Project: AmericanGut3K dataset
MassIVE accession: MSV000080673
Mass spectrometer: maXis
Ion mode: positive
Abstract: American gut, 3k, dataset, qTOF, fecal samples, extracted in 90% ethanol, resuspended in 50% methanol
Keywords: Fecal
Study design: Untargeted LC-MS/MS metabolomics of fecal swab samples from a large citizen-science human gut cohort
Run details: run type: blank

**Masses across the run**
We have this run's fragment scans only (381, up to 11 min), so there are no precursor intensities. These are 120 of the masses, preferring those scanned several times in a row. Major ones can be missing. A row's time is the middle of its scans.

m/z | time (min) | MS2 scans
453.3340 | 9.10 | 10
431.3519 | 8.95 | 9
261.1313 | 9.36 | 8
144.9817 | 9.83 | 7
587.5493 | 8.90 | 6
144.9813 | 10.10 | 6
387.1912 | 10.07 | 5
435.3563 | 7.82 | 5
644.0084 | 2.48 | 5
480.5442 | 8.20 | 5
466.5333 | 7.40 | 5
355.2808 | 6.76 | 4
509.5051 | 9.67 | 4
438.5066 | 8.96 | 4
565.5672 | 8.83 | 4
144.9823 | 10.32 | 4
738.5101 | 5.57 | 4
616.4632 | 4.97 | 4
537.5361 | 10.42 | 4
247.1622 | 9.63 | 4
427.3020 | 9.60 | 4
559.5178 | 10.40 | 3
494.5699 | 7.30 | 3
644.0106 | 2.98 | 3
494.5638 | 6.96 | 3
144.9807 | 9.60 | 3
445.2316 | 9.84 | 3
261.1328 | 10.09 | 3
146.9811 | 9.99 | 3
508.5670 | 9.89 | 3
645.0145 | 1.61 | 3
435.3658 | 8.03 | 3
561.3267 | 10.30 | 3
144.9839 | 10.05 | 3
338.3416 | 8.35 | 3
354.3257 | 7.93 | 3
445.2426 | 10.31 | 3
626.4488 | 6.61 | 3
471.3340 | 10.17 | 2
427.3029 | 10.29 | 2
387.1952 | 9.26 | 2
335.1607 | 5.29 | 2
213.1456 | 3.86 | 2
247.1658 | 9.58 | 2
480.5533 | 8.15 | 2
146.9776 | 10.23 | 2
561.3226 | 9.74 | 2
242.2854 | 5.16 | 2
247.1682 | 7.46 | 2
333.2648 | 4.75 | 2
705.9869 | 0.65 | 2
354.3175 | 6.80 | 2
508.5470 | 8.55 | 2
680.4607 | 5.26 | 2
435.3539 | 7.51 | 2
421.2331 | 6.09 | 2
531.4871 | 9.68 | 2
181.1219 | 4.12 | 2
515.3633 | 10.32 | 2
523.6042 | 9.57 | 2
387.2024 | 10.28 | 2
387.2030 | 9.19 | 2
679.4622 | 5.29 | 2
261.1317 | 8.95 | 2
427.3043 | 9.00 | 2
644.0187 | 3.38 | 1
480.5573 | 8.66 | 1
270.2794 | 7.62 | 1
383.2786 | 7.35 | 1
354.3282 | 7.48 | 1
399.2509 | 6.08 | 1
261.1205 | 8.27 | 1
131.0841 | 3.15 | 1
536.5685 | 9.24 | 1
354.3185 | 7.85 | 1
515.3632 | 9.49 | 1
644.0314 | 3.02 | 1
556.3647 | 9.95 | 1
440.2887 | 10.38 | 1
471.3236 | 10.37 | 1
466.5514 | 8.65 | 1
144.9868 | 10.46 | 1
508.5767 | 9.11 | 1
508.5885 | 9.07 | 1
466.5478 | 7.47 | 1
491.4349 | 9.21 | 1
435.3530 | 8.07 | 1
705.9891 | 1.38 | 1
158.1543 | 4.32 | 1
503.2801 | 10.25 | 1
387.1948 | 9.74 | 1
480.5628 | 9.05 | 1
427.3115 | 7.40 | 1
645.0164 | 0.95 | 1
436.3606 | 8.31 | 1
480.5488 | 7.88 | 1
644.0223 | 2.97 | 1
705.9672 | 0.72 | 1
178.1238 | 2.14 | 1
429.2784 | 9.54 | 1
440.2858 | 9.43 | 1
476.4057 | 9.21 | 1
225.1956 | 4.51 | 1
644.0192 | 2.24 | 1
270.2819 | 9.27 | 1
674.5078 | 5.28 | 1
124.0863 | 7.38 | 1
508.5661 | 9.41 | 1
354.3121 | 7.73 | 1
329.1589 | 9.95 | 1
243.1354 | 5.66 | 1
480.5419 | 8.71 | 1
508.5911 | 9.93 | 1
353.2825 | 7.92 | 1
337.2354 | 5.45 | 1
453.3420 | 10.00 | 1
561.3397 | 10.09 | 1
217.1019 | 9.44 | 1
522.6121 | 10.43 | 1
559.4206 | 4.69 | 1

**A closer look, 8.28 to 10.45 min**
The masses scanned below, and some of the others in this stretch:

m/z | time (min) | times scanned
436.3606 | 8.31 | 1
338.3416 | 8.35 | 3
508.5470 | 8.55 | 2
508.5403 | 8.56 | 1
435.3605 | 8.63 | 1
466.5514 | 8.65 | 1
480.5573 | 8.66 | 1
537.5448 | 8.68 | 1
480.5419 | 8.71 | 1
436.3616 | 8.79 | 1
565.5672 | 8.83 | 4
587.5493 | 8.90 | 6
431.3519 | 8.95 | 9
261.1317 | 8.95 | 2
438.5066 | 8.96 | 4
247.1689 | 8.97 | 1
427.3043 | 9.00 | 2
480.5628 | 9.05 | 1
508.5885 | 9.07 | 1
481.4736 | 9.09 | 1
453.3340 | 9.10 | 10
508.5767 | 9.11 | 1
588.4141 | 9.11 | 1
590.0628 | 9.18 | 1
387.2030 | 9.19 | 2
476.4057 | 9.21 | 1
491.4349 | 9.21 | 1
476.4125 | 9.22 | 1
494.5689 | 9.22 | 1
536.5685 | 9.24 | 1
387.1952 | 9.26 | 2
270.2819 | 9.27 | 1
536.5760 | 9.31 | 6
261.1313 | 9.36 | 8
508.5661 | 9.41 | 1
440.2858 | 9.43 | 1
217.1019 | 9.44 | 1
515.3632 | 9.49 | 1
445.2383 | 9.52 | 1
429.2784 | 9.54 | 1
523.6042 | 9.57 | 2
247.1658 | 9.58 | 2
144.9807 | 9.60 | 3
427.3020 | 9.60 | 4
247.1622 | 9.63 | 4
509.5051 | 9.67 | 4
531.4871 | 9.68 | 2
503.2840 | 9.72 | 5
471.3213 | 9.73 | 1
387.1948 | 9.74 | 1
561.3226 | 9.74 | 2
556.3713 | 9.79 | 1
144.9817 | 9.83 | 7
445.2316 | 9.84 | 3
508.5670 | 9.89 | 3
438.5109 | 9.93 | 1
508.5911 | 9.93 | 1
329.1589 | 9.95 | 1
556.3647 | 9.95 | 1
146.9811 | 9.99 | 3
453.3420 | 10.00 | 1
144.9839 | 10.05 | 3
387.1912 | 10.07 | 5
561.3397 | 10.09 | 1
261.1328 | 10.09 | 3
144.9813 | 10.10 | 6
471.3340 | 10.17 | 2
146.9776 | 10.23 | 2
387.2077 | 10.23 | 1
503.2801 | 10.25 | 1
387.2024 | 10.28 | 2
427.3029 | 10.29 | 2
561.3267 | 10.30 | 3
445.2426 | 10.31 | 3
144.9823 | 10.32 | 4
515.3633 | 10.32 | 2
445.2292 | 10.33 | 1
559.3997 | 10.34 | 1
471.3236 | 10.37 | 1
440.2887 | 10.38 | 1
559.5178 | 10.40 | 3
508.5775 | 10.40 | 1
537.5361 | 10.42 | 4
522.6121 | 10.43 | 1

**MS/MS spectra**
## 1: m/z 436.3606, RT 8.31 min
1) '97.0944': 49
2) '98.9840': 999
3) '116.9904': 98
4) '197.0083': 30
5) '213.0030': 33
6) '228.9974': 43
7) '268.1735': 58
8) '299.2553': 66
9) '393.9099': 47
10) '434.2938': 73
[M+H]+ of C24H51O4P; a weak lead is Tris(2-ethylhexyl)phosphate, CCCCC(CC)COP(=O)(OCC(CC)CCCC)OCC(CC)CCCC or something close to it. What was isolated is the M+1 isotope of that ion. Confidence 0.54.

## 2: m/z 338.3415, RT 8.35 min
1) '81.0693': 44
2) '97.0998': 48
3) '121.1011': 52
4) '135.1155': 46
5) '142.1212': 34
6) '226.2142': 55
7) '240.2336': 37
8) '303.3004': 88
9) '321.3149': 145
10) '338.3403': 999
Ion formula C22H44NO+; adduct and structure open. A better scan would help confirm this.

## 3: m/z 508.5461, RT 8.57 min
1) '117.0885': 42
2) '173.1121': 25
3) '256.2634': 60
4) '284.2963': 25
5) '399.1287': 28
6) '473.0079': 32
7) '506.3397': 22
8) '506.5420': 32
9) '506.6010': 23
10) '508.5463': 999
Ion formula probably C34H70NO+.

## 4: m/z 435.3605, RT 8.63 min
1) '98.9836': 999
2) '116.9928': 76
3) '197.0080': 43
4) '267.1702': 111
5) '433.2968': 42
Tentatively Tris(2-ethylhexyl)phosphate, CCCCC(CC)COP(=O)(OCC(CC)CCCC)OCC(CC)CCCC (C24H51O4P, [M+H]+). Confidence 0.66.
Candidates for C24H51O4P [M+H]+, with the chance of each:
  Tris(2-ethylhexyl)phosphate, CCCCC(CC)COP(=O)(OCC(CC)CCCC)OCC(CC)CCCC (0.66)
  dodecyl dihexyl phosphate, CCCCCCCCCCCCOP(=O)(OCCCCCC)OCCCCCC (0.05)
  not listed (0.29)
Annotated peaks:
  267.1702 = C12H28O4P+
  98.9836 = H4O4P+

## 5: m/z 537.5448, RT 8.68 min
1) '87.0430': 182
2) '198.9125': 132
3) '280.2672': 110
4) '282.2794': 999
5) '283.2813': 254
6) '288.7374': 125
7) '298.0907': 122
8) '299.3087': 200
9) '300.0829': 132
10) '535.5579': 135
Fragments with one fitting formula: 87.0430 C4H7O2+. Formula: undetermined. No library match.

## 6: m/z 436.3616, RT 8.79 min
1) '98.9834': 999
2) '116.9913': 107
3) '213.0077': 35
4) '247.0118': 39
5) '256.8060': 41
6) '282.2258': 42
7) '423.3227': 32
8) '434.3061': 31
Ion formula probably C24H52O4P+. What was isolated is the M+1 isotope of that ion. Confidence 0.64.

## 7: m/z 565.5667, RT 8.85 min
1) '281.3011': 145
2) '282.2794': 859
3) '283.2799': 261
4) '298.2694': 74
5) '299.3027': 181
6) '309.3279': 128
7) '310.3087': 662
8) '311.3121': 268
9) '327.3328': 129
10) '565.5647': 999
[M+H]+ of C36H72N2O2; probably N-[2-(hexadecanoylamino)ethyl]octadecanamide, CCCCCCCCCCCCCCCCCC(=O)NCCNC(=O)CCCCCCCCCCCCCCC or a near isomer. A better scan would help confirm this. Confidence 0.74.
Annotated peaks:
  565.5647 = C36H73N2O2+ precursor
  310.3087 = C20H40NO+
  282.2794 = C18H36NO+

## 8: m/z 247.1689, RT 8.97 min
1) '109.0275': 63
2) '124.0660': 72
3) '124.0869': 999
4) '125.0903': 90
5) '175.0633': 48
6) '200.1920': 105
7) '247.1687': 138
Ion formula probably C16H23O2+. A better scan would help confirm this.

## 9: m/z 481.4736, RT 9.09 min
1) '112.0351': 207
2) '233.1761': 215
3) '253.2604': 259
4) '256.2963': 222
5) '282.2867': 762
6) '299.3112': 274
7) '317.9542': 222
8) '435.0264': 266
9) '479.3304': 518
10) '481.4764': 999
Ion formula C30H61N2O2+; adduct and structure open. A better scan would help confirm this.

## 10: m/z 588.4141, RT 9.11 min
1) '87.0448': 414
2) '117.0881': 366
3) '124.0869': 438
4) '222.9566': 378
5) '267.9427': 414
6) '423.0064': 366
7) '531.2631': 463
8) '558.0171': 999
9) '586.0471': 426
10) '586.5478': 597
Fragments with one fitting formula: 87.0448 C4H7O2+. Formula: undetermined. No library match.

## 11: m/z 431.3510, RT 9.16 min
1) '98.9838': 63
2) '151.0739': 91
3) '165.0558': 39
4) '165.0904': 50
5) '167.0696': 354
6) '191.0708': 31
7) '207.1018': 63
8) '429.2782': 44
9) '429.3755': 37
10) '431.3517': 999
Ion formula probably C28H47O3+. A better scan would help confirm this. Confidence 0.86.
Annotated peaks:
  431.3517 = C28H47O3+ precursor
  207.1018 = C12H15O3+
  191.0708 = C11H11O3+
  167.0696 = C9H11O3+
  165.0904 = C10H13O2+

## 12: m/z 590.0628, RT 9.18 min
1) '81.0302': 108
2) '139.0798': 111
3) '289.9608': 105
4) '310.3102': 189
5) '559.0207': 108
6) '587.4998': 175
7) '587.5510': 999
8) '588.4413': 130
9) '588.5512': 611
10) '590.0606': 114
Reads as inorganic or metal-containing ion. A better scan would help confirm this. Confidence 0.77.

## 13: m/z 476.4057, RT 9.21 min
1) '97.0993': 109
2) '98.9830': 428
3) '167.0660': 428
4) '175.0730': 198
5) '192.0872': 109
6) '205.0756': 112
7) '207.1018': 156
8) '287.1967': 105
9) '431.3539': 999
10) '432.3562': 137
Formula: undetermined. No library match.

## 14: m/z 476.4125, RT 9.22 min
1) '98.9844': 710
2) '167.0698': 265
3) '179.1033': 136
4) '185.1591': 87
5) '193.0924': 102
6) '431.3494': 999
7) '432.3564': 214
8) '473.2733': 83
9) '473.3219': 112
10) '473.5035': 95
Ion formula probably C30H54NO3+. A better scan would help confirm this. Confidence 0.75.
Annotated peaks:
  432.3564 = C28H48O3+•
  431.3494 = C28H47O3+
  167.0698 = C9H11O3+

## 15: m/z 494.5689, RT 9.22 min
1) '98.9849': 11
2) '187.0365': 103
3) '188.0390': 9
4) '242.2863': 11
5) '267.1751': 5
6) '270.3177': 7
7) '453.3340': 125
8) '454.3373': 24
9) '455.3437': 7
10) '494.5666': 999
Ion formula probably C34H72N+. A better scan would help confirm this.

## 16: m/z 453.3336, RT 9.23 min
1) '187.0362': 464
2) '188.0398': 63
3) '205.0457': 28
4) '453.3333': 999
Ion formula C30H45O3+; adduct and structure open. A better scan would help confirm this.

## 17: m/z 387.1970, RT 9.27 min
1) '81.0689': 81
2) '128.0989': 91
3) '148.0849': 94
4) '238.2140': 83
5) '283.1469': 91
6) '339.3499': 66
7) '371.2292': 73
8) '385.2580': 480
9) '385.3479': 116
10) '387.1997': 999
Fragments with one fitting formula: 81.0689 C6H9+. Formula: undetermined. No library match.

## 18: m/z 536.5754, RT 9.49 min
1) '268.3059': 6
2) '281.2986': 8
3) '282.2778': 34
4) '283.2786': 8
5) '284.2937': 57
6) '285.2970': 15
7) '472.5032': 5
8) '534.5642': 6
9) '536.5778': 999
Ion formula probably C36H74NO+. A better scan would help confirm this. Confidence 0.76.
Candidates for C36H73NO [M+H]+, with the chance of each:
  N-octadecyloctadecan-1-imine oxide, CCCCCCCCCCCCCCCCCC=[N+]([O-])CCCCCCCCCCCCCCCCCC (0.14)
  N-octadecyloctadecanamide, CCCCCCCCCCCCCCCCCCNC(=O)CCCCCCCCCCCCCCCCC (0.06)
  16-methyl-N-(16-methylheptadecyl)heptadecanamide, CC(C)CCCCCCCCCCCCCCCNC(=O)CCCCCCCCCCCCCCC(C)C (0.03)
  not listed (0.77)
Annotated peaks:
  536.5778 = C36H74NO+ precursor
  284.2937 = C18H38NO+
  282.2778 = C18H36NO+

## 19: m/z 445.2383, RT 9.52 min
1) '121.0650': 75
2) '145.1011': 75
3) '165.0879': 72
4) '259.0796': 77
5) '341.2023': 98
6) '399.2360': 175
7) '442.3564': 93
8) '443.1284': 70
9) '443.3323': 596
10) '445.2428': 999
Fragments with one fitting formula: 145.1011 C11H13+, 121.0650 C8H9O+. Formula: undetermined. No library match.

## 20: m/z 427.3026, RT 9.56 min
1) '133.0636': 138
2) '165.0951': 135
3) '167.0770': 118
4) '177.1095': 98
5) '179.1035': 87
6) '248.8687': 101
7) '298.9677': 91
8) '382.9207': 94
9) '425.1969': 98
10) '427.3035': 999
Ion formula probably C22H44NaO6+. A better scan would help confirm this.

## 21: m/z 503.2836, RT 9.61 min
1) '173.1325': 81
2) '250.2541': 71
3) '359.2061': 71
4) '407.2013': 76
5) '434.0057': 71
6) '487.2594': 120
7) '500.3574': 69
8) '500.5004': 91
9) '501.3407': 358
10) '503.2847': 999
Fragments with one fitting formula: 173.1325 C13H17+. Formula: undetermined. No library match.

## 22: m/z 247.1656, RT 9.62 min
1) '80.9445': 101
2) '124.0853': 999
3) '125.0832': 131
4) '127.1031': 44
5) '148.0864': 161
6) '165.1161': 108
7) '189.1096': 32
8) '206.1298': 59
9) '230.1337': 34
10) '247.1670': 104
Ion formula probably C12H19N6+. A better scan would help confirm this. Much of the strong signal is not assigned to this ion.

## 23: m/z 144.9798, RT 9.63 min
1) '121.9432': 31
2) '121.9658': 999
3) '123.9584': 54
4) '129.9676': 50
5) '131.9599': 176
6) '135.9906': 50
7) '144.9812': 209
Reads as inorganic or metal-containing ion. Confidence 0.80.

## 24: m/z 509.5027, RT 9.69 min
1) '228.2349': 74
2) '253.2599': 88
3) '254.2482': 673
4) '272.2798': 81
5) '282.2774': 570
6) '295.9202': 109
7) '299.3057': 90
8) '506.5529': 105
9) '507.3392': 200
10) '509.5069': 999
Ion formula probably C32H65N2O2+. A better scan would help confirm this. Confidence 0.79.
Annotated peaks:
  509.5069 = C32H65N2O2+ precursor
  299.3057 = C18H39N2O+
  282.2774 = C18H36NO+
  254.2482 = C16H32NO+

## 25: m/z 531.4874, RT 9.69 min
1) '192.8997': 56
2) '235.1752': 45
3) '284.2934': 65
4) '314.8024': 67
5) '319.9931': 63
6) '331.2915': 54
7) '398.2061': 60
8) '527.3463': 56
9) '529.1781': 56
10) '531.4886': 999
Ion formula probably C32H64N2NaO2+. This ion alone may not settle the call.

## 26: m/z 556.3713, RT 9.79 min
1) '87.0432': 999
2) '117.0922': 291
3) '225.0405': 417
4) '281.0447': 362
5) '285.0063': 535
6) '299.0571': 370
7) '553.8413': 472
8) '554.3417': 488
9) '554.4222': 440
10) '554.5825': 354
Fragments with one fitting formula: 87.0432 C4H7O2+. Formula: undetermined. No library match.

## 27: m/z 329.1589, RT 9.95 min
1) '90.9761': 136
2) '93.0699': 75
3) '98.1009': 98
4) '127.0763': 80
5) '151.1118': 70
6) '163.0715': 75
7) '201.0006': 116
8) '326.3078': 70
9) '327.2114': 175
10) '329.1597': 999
Fragments with one fitting formula: 151.1118 C10H15O+, 93.0699 C7H9+. Formula: undetermined. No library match.

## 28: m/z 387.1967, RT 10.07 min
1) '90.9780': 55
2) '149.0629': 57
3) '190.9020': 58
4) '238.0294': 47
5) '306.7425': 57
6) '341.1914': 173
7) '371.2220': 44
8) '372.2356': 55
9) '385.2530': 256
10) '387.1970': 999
Neutral losses: CH2O2 to 341.1914. Formula: undetermined. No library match.

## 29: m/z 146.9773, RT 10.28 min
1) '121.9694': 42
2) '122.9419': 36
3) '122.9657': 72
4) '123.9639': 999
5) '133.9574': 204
Reads as inorganic or metal-containing ion. Confidence 0.80.

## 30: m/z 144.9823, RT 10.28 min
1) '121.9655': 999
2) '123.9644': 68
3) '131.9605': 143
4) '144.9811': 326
Reads as inorganic or metal-containing ion. Confidence 0.80.

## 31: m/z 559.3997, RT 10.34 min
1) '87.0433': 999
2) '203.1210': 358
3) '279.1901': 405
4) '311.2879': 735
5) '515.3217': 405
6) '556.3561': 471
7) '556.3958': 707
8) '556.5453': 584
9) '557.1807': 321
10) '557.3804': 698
Fragments with one fitting formula: 87.0433 C4H7O2+. Formula: undetermined. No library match.

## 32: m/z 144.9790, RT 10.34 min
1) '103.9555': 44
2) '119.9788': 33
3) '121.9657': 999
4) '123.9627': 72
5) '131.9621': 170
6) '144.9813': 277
Reads as inorganic or metal-containing ion. Confidence 0.80.

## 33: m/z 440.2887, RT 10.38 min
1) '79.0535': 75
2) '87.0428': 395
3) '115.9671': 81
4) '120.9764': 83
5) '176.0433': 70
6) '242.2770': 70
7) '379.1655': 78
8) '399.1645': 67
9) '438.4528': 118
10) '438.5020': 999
Fragments with one fitting formula: 87.0428 C4H7O2+, 79.0535 C6H7+. Formula: undetermined. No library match.

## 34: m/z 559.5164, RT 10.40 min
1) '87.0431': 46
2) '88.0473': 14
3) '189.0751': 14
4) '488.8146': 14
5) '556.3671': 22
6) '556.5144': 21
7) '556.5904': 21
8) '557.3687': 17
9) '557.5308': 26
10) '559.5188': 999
Ion formula probably C34H68N2NaO2+. This ion alone may not settle the call.

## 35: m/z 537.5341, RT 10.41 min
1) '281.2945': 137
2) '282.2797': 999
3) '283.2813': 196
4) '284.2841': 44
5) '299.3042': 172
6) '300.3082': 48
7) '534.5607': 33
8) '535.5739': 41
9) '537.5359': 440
[M+H]+ of C34H68N2O2; a weak lead is N-[2-(hexadecanoylamino)ethyl]hexadecanamide, CCCCCCCCCCCCCCCC(=O)NCCNC(=O)CCCCCCCCCCCCCCC or something close to it. A better scan would help confirm this. Confidence 0.70.
Annotated peaks:
  537.5359 = C34H69N2O2+ precursor
  299.3042 = C18H39N2O+
  282.2797 = C18H36NO+
  281.2945 = C18H37N2+

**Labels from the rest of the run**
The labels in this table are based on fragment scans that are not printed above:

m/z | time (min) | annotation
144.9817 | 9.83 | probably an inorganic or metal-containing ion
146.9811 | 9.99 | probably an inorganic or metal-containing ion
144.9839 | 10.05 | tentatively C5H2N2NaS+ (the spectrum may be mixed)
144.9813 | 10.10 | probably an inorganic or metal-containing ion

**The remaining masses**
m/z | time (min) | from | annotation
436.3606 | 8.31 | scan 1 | perhaps an isotope peak of C24H52O4P+
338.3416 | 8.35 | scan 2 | probably C22H44NO+
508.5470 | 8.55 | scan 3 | tentatively C34H70NO+
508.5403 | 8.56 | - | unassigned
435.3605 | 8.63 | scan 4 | tentatively Tris(2-ethylhexyl)phosphate, C24H51O4P [M+H]+, usually a lab contaminant
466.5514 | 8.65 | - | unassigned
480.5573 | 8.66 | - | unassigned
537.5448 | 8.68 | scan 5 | unassigned
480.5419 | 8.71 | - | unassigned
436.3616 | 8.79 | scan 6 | perhaps an isotope peak of C24H52O4P+
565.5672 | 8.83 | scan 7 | likely N-[2-(hexadecanoylamino)ethyl]octadecanamide or an isomer, C36H72N2O2 [M+H]+, usually a lab contaminant
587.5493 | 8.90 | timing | probably [M+Na]+ of the molecule that gives 565.5672 (likely N-[2-(hexadecanoylamino)ethyl]octadecanamide or an isomer), usually a lab contaminant
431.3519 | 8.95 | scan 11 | tentatively C28H47O3+
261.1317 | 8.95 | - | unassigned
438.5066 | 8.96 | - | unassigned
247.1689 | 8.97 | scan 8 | tentatively C16H23O2+
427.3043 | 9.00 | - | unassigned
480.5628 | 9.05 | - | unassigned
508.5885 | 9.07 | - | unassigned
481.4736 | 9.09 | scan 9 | probably C30H61N2O2+
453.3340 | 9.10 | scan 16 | probably C30H45O3+
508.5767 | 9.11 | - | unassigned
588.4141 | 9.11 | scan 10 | unassigned
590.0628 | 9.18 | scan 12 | probably an inorganic or metal-containing ion
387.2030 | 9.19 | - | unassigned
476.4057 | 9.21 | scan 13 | unassigned
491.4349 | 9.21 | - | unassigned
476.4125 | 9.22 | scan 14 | tentatively C30H54NO3+
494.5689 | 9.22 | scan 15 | tentatively C34H72N+
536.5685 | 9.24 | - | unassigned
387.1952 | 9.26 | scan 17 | unassigned
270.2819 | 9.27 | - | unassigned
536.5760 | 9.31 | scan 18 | tentatively C36H74NO+
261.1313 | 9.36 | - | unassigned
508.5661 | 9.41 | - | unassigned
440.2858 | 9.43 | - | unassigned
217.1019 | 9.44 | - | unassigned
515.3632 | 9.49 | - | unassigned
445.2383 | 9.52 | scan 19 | unassigned
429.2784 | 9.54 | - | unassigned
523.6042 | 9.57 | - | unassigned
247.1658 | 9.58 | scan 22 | tentatively C12H19N6+ (the spectrum may be mixed)
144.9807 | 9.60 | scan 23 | probably an inorganic or metal-containing ion
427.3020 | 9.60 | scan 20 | tentatively C22H44NaO6+
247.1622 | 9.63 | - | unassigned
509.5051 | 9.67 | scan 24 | tentatively C32H65N2O2+
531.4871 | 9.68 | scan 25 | tentatively C32H64N2NaO2+
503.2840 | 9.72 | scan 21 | unassigned
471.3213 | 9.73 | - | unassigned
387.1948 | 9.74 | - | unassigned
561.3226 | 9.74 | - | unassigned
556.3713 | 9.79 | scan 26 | unassigned
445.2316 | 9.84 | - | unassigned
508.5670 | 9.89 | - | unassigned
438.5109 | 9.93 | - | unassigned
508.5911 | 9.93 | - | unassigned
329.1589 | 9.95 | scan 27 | unassigned
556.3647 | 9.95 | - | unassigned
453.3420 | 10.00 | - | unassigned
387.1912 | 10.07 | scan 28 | unassigned
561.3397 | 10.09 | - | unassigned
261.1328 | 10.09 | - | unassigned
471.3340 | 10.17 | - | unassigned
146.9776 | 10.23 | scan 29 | probably an inorganic or metal-containing ion
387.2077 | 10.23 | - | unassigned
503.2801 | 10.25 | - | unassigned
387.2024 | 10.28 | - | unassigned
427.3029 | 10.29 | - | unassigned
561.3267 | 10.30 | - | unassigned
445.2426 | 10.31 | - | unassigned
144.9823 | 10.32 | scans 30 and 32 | probably an inorganic or metal-containing ion
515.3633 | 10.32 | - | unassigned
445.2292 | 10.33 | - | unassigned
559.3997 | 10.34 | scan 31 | unassigned
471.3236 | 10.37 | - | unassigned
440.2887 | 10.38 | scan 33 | unassigned
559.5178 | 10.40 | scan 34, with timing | probably [M+Na]+ of the molecule that gives 537.5361 (tentatively N-[2-(hexadecanoylamino)ethyl]hexadecanamide or an isomer), usually a lab contaminant
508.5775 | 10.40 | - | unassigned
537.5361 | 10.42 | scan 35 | tentatively N-[2-(hexadecanoylamino)ethyl]hexadecanamide or an isomer, C34H68N2O2 [M+H]+, usually a lab contaminant
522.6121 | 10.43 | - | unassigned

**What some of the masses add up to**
- At 8.83 min, 2 masses probably come from one molecule, likely N-[2-(hexadecanoylamino)ethyl]octadecanamide or an isomer (C36H72N2O2), usually a lab contaminant: 565.5672 [M+H]+ and 587.5493 [M+Na]+.
- At 10.42 min, 2 masses probably come from one molecule, tentatively N-[2-(hexadecanoylamino)ethyl]hexadecanamide or an isomer (C34H68N2O2), usually a lab contaminant: 537.5361 [M+H]+ and 559.5178 [M+Na]+.